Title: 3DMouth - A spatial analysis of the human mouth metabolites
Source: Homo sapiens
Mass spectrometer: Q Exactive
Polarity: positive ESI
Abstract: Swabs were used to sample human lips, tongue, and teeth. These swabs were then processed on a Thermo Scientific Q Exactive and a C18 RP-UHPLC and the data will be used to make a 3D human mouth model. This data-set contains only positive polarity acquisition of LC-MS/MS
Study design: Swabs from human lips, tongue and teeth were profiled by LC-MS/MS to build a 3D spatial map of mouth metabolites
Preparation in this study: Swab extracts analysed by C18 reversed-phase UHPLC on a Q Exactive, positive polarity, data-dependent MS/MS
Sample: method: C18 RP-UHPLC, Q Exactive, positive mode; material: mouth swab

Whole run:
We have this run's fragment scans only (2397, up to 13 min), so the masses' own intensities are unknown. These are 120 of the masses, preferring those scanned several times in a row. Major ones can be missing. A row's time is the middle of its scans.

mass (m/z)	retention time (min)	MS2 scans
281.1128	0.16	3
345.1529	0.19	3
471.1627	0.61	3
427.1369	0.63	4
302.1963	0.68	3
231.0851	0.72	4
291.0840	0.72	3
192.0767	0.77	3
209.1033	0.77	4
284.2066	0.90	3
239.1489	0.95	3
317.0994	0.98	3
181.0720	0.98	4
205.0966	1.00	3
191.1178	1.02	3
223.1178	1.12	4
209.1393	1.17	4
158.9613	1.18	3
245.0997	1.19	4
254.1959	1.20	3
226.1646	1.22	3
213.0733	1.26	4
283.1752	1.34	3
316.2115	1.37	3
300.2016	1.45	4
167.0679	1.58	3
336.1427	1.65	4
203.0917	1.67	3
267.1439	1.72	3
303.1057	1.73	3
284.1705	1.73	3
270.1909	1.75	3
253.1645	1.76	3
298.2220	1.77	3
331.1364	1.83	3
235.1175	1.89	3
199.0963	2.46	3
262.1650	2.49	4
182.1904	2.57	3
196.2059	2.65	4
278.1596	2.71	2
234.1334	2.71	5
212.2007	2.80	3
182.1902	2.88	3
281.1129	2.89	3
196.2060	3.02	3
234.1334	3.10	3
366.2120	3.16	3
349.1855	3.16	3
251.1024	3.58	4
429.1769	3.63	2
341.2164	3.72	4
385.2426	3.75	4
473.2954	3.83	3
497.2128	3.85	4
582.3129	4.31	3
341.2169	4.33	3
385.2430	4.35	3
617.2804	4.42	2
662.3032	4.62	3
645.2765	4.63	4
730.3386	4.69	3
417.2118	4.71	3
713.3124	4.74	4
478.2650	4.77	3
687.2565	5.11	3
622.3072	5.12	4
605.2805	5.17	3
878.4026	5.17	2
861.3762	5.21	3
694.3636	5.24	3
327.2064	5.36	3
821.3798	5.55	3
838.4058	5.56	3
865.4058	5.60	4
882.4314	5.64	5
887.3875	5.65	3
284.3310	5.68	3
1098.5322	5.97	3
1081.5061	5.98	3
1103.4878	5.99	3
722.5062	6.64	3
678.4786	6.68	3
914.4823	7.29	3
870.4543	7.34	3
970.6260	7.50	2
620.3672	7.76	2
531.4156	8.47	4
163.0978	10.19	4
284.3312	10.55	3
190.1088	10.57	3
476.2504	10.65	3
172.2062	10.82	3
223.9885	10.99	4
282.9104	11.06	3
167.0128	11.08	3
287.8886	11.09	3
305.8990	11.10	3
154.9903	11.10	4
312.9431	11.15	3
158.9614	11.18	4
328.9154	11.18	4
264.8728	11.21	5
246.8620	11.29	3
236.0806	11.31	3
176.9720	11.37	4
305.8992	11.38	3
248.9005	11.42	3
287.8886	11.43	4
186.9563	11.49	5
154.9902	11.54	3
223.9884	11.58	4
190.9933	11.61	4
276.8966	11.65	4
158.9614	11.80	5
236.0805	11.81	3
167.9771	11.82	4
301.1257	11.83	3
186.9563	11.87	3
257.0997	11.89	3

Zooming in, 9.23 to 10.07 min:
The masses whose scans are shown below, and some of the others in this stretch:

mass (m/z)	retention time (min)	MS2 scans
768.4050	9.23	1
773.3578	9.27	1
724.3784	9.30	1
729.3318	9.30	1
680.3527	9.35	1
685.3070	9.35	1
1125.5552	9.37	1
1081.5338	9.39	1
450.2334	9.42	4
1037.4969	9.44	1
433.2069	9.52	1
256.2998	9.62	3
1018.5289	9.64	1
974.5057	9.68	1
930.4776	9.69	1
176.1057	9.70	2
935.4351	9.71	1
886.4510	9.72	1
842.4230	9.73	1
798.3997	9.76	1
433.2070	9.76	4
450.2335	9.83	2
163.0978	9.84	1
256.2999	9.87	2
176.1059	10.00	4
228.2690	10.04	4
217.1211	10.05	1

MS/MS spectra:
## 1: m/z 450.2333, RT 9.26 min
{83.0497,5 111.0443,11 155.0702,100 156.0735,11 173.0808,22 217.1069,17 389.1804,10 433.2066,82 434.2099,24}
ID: [M+NH4]+ of C20H32O10, probably 1,4,7,14,17,20-hexaoxacyclohexacosane-8,13,21,26-tetrone, O=C1CCCCC(=O)OCCOCCOC(=O)CCCCC(=O)OCCOCCO1. (p = 0.74). Class: Carboxylic acids and derivatives.
Peak formulas, by exact mass: 433.2066 C20H33O10+ (NH3 lost) | 389.1804 C18H29O9+ (C2H7NO lost) | 217.1069 C10H17O5+ | 173.0808 C8H13O4+ | 111.0443 C6H7O2+ | 83.0497 C5H7O+
Chance of each structure for C20H32O10 [M+NH4]+: 1,4,7,14,17,20-hexaoxacyclohexacosane-8,13,21,26-tetrone, O=C1CCCCC(=O)OCCOCCOC(=O)CCCCC(=O)OCCOCCO1, p=74% | something else, p=26%

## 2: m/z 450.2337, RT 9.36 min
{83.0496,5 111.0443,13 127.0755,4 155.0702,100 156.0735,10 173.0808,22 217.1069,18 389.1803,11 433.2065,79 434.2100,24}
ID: [M+NH4]+ of C20H32O10, probably 1,4,7,14,17,20-hexaoxacyclohexacosane-8,13,21,26-tetrone, O=C1CCCCC(=O)OCCOCCOC(=O)CCCCC(=O)OCCOCCO1. (p = 0.74). Class: Carboxylic acids and derivatives.
Peak formulas, by exact mass: 433.2065 C20H33O10+ (NH3 lost) | 389.1803 C18H29O9+ (C2H7NO lost) | 217.1069 C10H17O5+ | 173.0808 C8H13O4+ | 127.0755 C7H11O2+ | 111.0443 C6H7O2+ | 83.0496 C5H7O+
Chance of each structure for C20H32O10 [M+NH4]+: 1,4,7,14,17,20-hexaoxacyclohexacosane-8,13,21,26-tetrone, O=C1CCCCC(=O)OCCOCCOC(=O)CCCCC(=O)OCCOCCO1, p=74% | something else, p=26%

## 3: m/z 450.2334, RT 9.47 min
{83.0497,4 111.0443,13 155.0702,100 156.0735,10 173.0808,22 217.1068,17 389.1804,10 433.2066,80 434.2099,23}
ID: [M+NH4]+ of C20H32O10, probably 1,4,7,14,17,20-hexaoxacyclohexacosane-8,13,21,26-tetrone, O=C1CCCCC(=O)OCCOCCOC(=O)CCCCC(=O)OCCOCCO1. (p = 0.74). Class: Carboxylic acids and derivatives.
Peak formulas, by exact mass: 433.2066 C20H33O10+ (NH3 lost) | 389.1804 C18H29O9+ (C2H7NO lost) | 217.1068 C10H17O5+ | 173.0808 C8H13O4+ | 111.0443 C6H7O2+ | 83.0497 C5H7O+
Chance of each structure for C20H32O10 [M+NH4]+: 1,4,7,14,17,20-hexaoxacyclohexacosane-8,13,21,26-tetrone, O=C1CCCCC(=O)OCCOCCOC(=O)CCCCC(=O)OCCOCCO1, p=74% | something else, p=26%

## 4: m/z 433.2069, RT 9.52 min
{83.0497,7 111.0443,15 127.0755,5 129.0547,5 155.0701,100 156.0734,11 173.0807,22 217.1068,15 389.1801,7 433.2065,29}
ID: [M+H]+ of C20H32O10; best candidate, uncertain: 1,4,7,14,17,20-hexaoxacyclohexacosane-8,13,21,26-tetrone, O=C1CCCCC(=O)OCCOCCOC(=O)CCCCC(=O)OCCOCCO1. (p = 0.67). Class: Carboxylic acids and derivatives.
Peak formulas, by exact mass: 433.2065 C20H33O10+ precursor | 389.1801 C18H29O9+ (C2H4O lost) | 217.1068 C10H17O5+ | 173.0807 C8H13O4+ | 129.0547 C6H9O3+ | 127.0755 C7H11O2+ | 111.0443 C6H7O2+ | 83.0497 C5H7O+
Chance of each structure for C20H32O10 [M+H]+: 1,4,7,14,17,20-hexaoxacyclohexacosane-8,13,21,26-tetrone, O=C1CCCCC(=O)OCCOCCOC(=O)CCCCC(=O)OCCOCCO1, p=67% | something else, p=33%

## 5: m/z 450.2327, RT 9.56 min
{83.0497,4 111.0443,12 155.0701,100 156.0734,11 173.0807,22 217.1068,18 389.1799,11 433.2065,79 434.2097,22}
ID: [M+NH4]+ of C20H32O10, probably 1,4,7,14,17,20-hexaoxacyclohexacosane-8,13,21,26-tetrone, O=C1CCCCC(=O)OCCOCCOC(=O)CCCCC(=O)OCCOCCO1. (p = 0.74).
Peak formulas, by exact mass: 433.2065 C20H33O10+ (NH3 lost) | 389.1799 C18H29O9+ (C2H7NO lost) | 217.1068 C10H17O5+ | 173.0807 C8H13O4+ | 111.0443 C6H7O2+ | 83.0497 C5H7O+
Chance of each structure for C20H32O10 [M+NH4]+: 1,4,7,14,17,20-hexaoxacyclohexacosane-8,13,21,26-tetrone, O=C1CCCCC(=O)OCCOCCOC(=O)CCCCC(=O)OCCOCCO1, p=74% | something else, p=26%

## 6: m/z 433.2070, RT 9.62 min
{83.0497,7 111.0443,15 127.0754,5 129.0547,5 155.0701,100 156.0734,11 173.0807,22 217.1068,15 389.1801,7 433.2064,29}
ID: [M+H]+ of C20H32O10; best candidate, uncertain: 1,4,7,14,17,20-hexaoxacyclohexacosane-8,13,21,26-tetrone, O=C1CCCCC(=O)OCCOCCOC(=O)CCCCC(=O)OCCOCCO1. (p = 0.67).
Peak formulas, by exact mass: 433.2064 C20H33O10+ precursor | 389.1801 C18H29O9+ (C2H4O lost) | 217.1068 C10H17O5+ | 173.0807 C8H13O4+ | 129.0547 C6H9O3+ | 127.0754 C7H11O2+ | 111.0443 C6H7O2+ | 83.0497 C5H7O+
Chance of each structure for C20H32O10 [M+H]+: 1,4,7,14,17,20-hexaoxacyclohexacosane-8,13,21,26-tetrone, O=C1CCCCC(=O)OCCOCCOC(=O)CCCCC(=O)OCCOCCO1, p=67% | something else, p=33%

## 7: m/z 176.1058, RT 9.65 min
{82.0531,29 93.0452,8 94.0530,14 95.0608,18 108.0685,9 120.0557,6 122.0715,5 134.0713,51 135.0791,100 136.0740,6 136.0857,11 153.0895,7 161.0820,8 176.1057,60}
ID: Tentative formulas, best first: C11H14NO+, score 0.44.

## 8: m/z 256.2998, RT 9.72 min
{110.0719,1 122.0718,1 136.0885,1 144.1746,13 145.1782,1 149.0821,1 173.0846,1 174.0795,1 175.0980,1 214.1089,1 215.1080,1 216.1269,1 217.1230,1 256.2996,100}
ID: Best ion formula, uncertain: C17H38N+. This scan alone may not settle the call. (p = 0.71).
Peak formulas, by exact mass: 256.2996 C17H38N+ precursor | 144.1746 C9H22N+

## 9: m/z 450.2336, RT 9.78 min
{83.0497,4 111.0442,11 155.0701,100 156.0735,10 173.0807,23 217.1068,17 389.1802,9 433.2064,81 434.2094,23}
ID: [M+NH4]+ of C20H32O10, probably 1,4,7,14,17,20-hexaoxacyclohexacosane-8,13,21,26-tetrone, O=C1CCCCC(=O)OCCOCCOC(=O)CCCCC(=O)OCCOCCO1. (p = 0.74). Class: Carboxylic acids and derivatives.
Peak formulas, by exact mass: 433.2064 C20H33O10+ (NH3 lost) | 389.1802 C18H29O9+ (C2H7NO lost) | 217.1068 C10H17O5+ | 173.0807 C8H13O4+ | 111.0442 C6H7O2+ | 83.0497 C5H7O+
Chance of each structure for C20H32O10 [M+NH4]+: 1,4,7,14,17,20-hexaoxacyclohexacosane-8,13,21,26-tetrone, O=C1CCCCC(=O)OCCOCCOC(=O)CCCCC(=O)OCCOCCO1, p=74% | something else, p=26%

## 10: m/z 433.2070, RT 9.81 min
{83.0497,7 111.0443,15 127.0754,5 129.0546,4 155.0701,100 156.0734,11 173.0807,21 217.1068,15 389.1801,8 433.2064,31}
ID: [M+H]+ of C20H32O10; best candidate, uncertain: 1,4,7,14,17,20-hexaoxacyclohexacosane-8,13,21,26-tetrone, O=C1CCCCC(=O)OCCOCCOC(=O)CCCCC(=O)OCCOCCO1. (p = 0.67). Class: Carboxylic acids and derivatives.
Peak formulas, by exact mass: 433.2064 C20H33O10+ precursor | 389.1801 C18H29O9+ (C2H4O lost) | 217.1068 C10H17O5+ | 173.0807 C8H13O4+ | 129.0546 C6H9O3+ | 127.0754 C7H11O2+ | 111.0443 C6H7O2+ | 83.0497 C5H7O+
Chance of each structure for C20H32O10 [M+H]+: 1,4,7,14,17,20-hexaoxacyclohexacosane-8,13,21,26-tetrone, O=C1CCCCC(=O)OCCOCCOC(=O)CCCCC(=O)OCCOCCO1, p=67% | something else, p=33%

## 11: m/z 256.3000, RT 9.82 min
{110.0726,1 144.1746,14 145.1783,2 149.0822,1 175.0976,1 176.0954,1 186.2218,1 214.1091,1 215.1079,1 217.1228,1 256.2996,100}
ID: Composition C17H38N+; not identified further. (p = 0.95). Class: Organonitrogen compounds. This scan alone may not settle the call.
Peak formulas, by exact mass: 256.2996 C17H38N+ precursor | 186.2218 C12H28N+ (C5H10 lost) | 144.1746 C9H22N+

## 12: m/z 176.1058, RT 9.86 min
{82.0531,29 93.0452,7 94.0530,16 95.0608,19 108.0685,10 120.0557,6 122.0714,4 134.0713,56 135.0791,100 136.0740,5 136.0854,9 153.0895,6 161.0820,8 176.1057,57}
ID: Tentative formulas, best first: C11H14NO+, score 0.49.

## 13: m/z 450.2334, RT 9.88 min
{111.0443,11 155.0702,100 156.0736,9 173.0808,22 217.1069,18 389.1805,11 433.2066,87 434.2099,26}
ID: [M+NH4]+ of C20H32O10, probably 1,4,7,14,17,20-hexaoxacyclohexacosane-8,13,21,26-tetrone, O=C1CCCCC(=O)OCCOCCOC(=O)CCCCC(=O)OCCOCCO1. (p = 0.74). Class: Carboxylic acids and derivatives.
Peak formulas, by exact mass: 433.2066 C20H33O10+ (NH3 lost) | 389.1805 C18H29O9+ (C2H7NO lost) | 217.1069 C10H17O5+ | 173.0808 C8H13O4+ | 111.0443 C6H7O2+
Chance of each structure for C20H32O10 [M+NH4]+: 1,4,7,14,17,20-hexaoxacyclohexacosane-8,13,21,26-tetrone, O=C1CCCCC(=O)OCCOCCOC(=O)CCCCC(=O)OCCOCCO1, p=74% | something else, p=26%

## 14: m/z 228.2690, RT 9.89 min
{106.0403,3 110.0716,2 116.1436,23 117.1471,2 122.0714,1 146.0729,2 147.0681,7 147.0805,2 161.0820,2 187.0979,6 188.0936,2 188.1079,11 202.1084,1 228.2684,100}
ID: Composition C15H34N+; not identified further.

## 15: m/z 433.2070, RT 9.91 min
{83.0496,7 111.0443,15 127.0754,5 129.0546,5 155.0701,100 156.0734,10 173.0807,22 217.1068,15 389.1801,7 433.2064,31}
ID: [M+H]+ of C20H32O10; best candidate, uncertain: 1,4,7,14,17,20-hexaoxacyclohexacosane-8,13,21,26-tetrone, O=C1CCCCC(=O)OCCOCCOC(=O)CCCCC(=O)OCCOCCO1. (p = 0.67). Class: Carboxylic acids and derivatives.
Peak formulas, by exact mass: 433.2064 C20H33O10+ precursor | 389.1801 C18H29O9+ (C2H4O lost) | 217.1068 C10H17O5+ | 173.0807 C8H13O4+ | 129.0546 C6H9O3+ | 127.0754 C7H11O2+ | 111.0443 C6H7O2+ | 83.0496 C5H7O+
Chance of each structure for C20H32O10 [M+H]+: 1,4,7,14,17,20-hexaoxacyclohexacosane-8,13,21,26-tetrone, O=C1CCCCC(=O)OCCOCCOC(=O)CCCCC(=O)OCCOCCO1, p=67% | something else, p=33%

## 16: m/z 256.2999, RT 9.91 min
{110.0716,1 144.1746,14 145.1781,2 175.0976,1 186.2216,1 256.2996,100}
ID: Composition C17H38N+; not identified further. (p = 0.96). Class: Organonitrogen compounds. This scan alone may not settle the call.
Peak formulas, by exact mass: 256.2996 C17H38N+ precursor | 186.2216 C12H28N+ (C5H10 lost) | 144.1746 C9H22N+

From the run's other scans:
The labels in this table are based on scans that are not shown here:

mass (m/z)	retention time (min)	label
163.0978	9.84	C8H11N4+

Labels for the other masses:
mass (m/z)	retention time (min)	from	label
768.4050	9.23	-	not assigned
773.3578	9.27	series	likely a PEG-type polymer or detergent, one of a series with steps of C2H4O
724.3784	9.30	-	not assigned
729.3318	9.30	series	likely a PEG-type polymer or detergent, one of a series with steps of C2H4O
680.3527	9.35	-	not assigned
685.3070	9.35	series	likely a PEG-type polymer or detergent, one of a series with steps of C2H4O
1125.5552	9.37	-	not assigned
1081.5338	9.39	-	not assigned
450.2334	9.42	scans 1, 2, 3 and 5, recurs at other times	likely 1,4,7,14,17,20-hexaoxacyclohexacosane-8,13,21,26-tetrone, C20H32O10 [M+NH4]+, usually a lab contaminant (perhaps background, or a peak's tail)
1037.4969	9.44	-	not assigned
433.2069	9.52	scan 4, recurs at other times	tentatively 1,4,7,14,17,20-hexaoxacyclohexacosane-8,13,21,26-tetrone, C20H32O10 [M+H]+, usually a lab contaminant (perhaps background, or a peak's tail)
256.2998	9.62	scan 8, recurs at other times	tentatively C17H38N+ (perhaps background, or a peak's tail)
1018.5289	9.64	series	likely a PEG-type polymer or detergent, one of a series with steps of C2H4O
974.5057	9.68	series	likely a PEG-type polymer or detergent, one of a series with steps of C2H4O
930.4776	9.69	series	likely a PEG-type polymer or detergent, one of a series with steps of C2H4O
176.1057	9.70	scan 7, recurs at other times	not assigned (perhaps background, or a peak's tail)
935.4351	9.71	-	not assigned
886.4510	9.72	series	likely a PEG-type polymer or detergent, one of a series with steps of C2H4O
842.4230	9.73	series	likely a PEG-type polymer or detergent, one of a series with steps of C2H4O
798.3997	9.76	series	likely a PEG-type polymer or detergent, one of a series with steps of C2H4O
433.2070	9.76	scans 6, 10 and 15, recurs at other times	tentatively 1,4,7,14,17,20-hexaoxacyclohexacosane-8,13,21,26-tetrone, C20H32O10 [M+H]+, usually a lab contaminant (perhaps background, or a peak's tail)
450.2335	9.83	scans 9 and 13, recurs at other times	likely 1,4,7,14,17,20-hexaoxacyclohexacosane-8,13,21,26-tetrone, C20H32O10 [M+NH4]+, usually a lab contaminant (perhaps background, or a peak's tail)
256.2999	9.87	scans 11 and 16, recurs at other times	probably C17H38N+ (perhaps background, or a peak's tail)
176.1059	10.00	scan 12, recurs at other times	not assigned (perhaps background, or a peak's tail)
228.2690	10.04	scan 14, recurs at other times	probably C15H34N+ (perhaps background, or a peak's tail)
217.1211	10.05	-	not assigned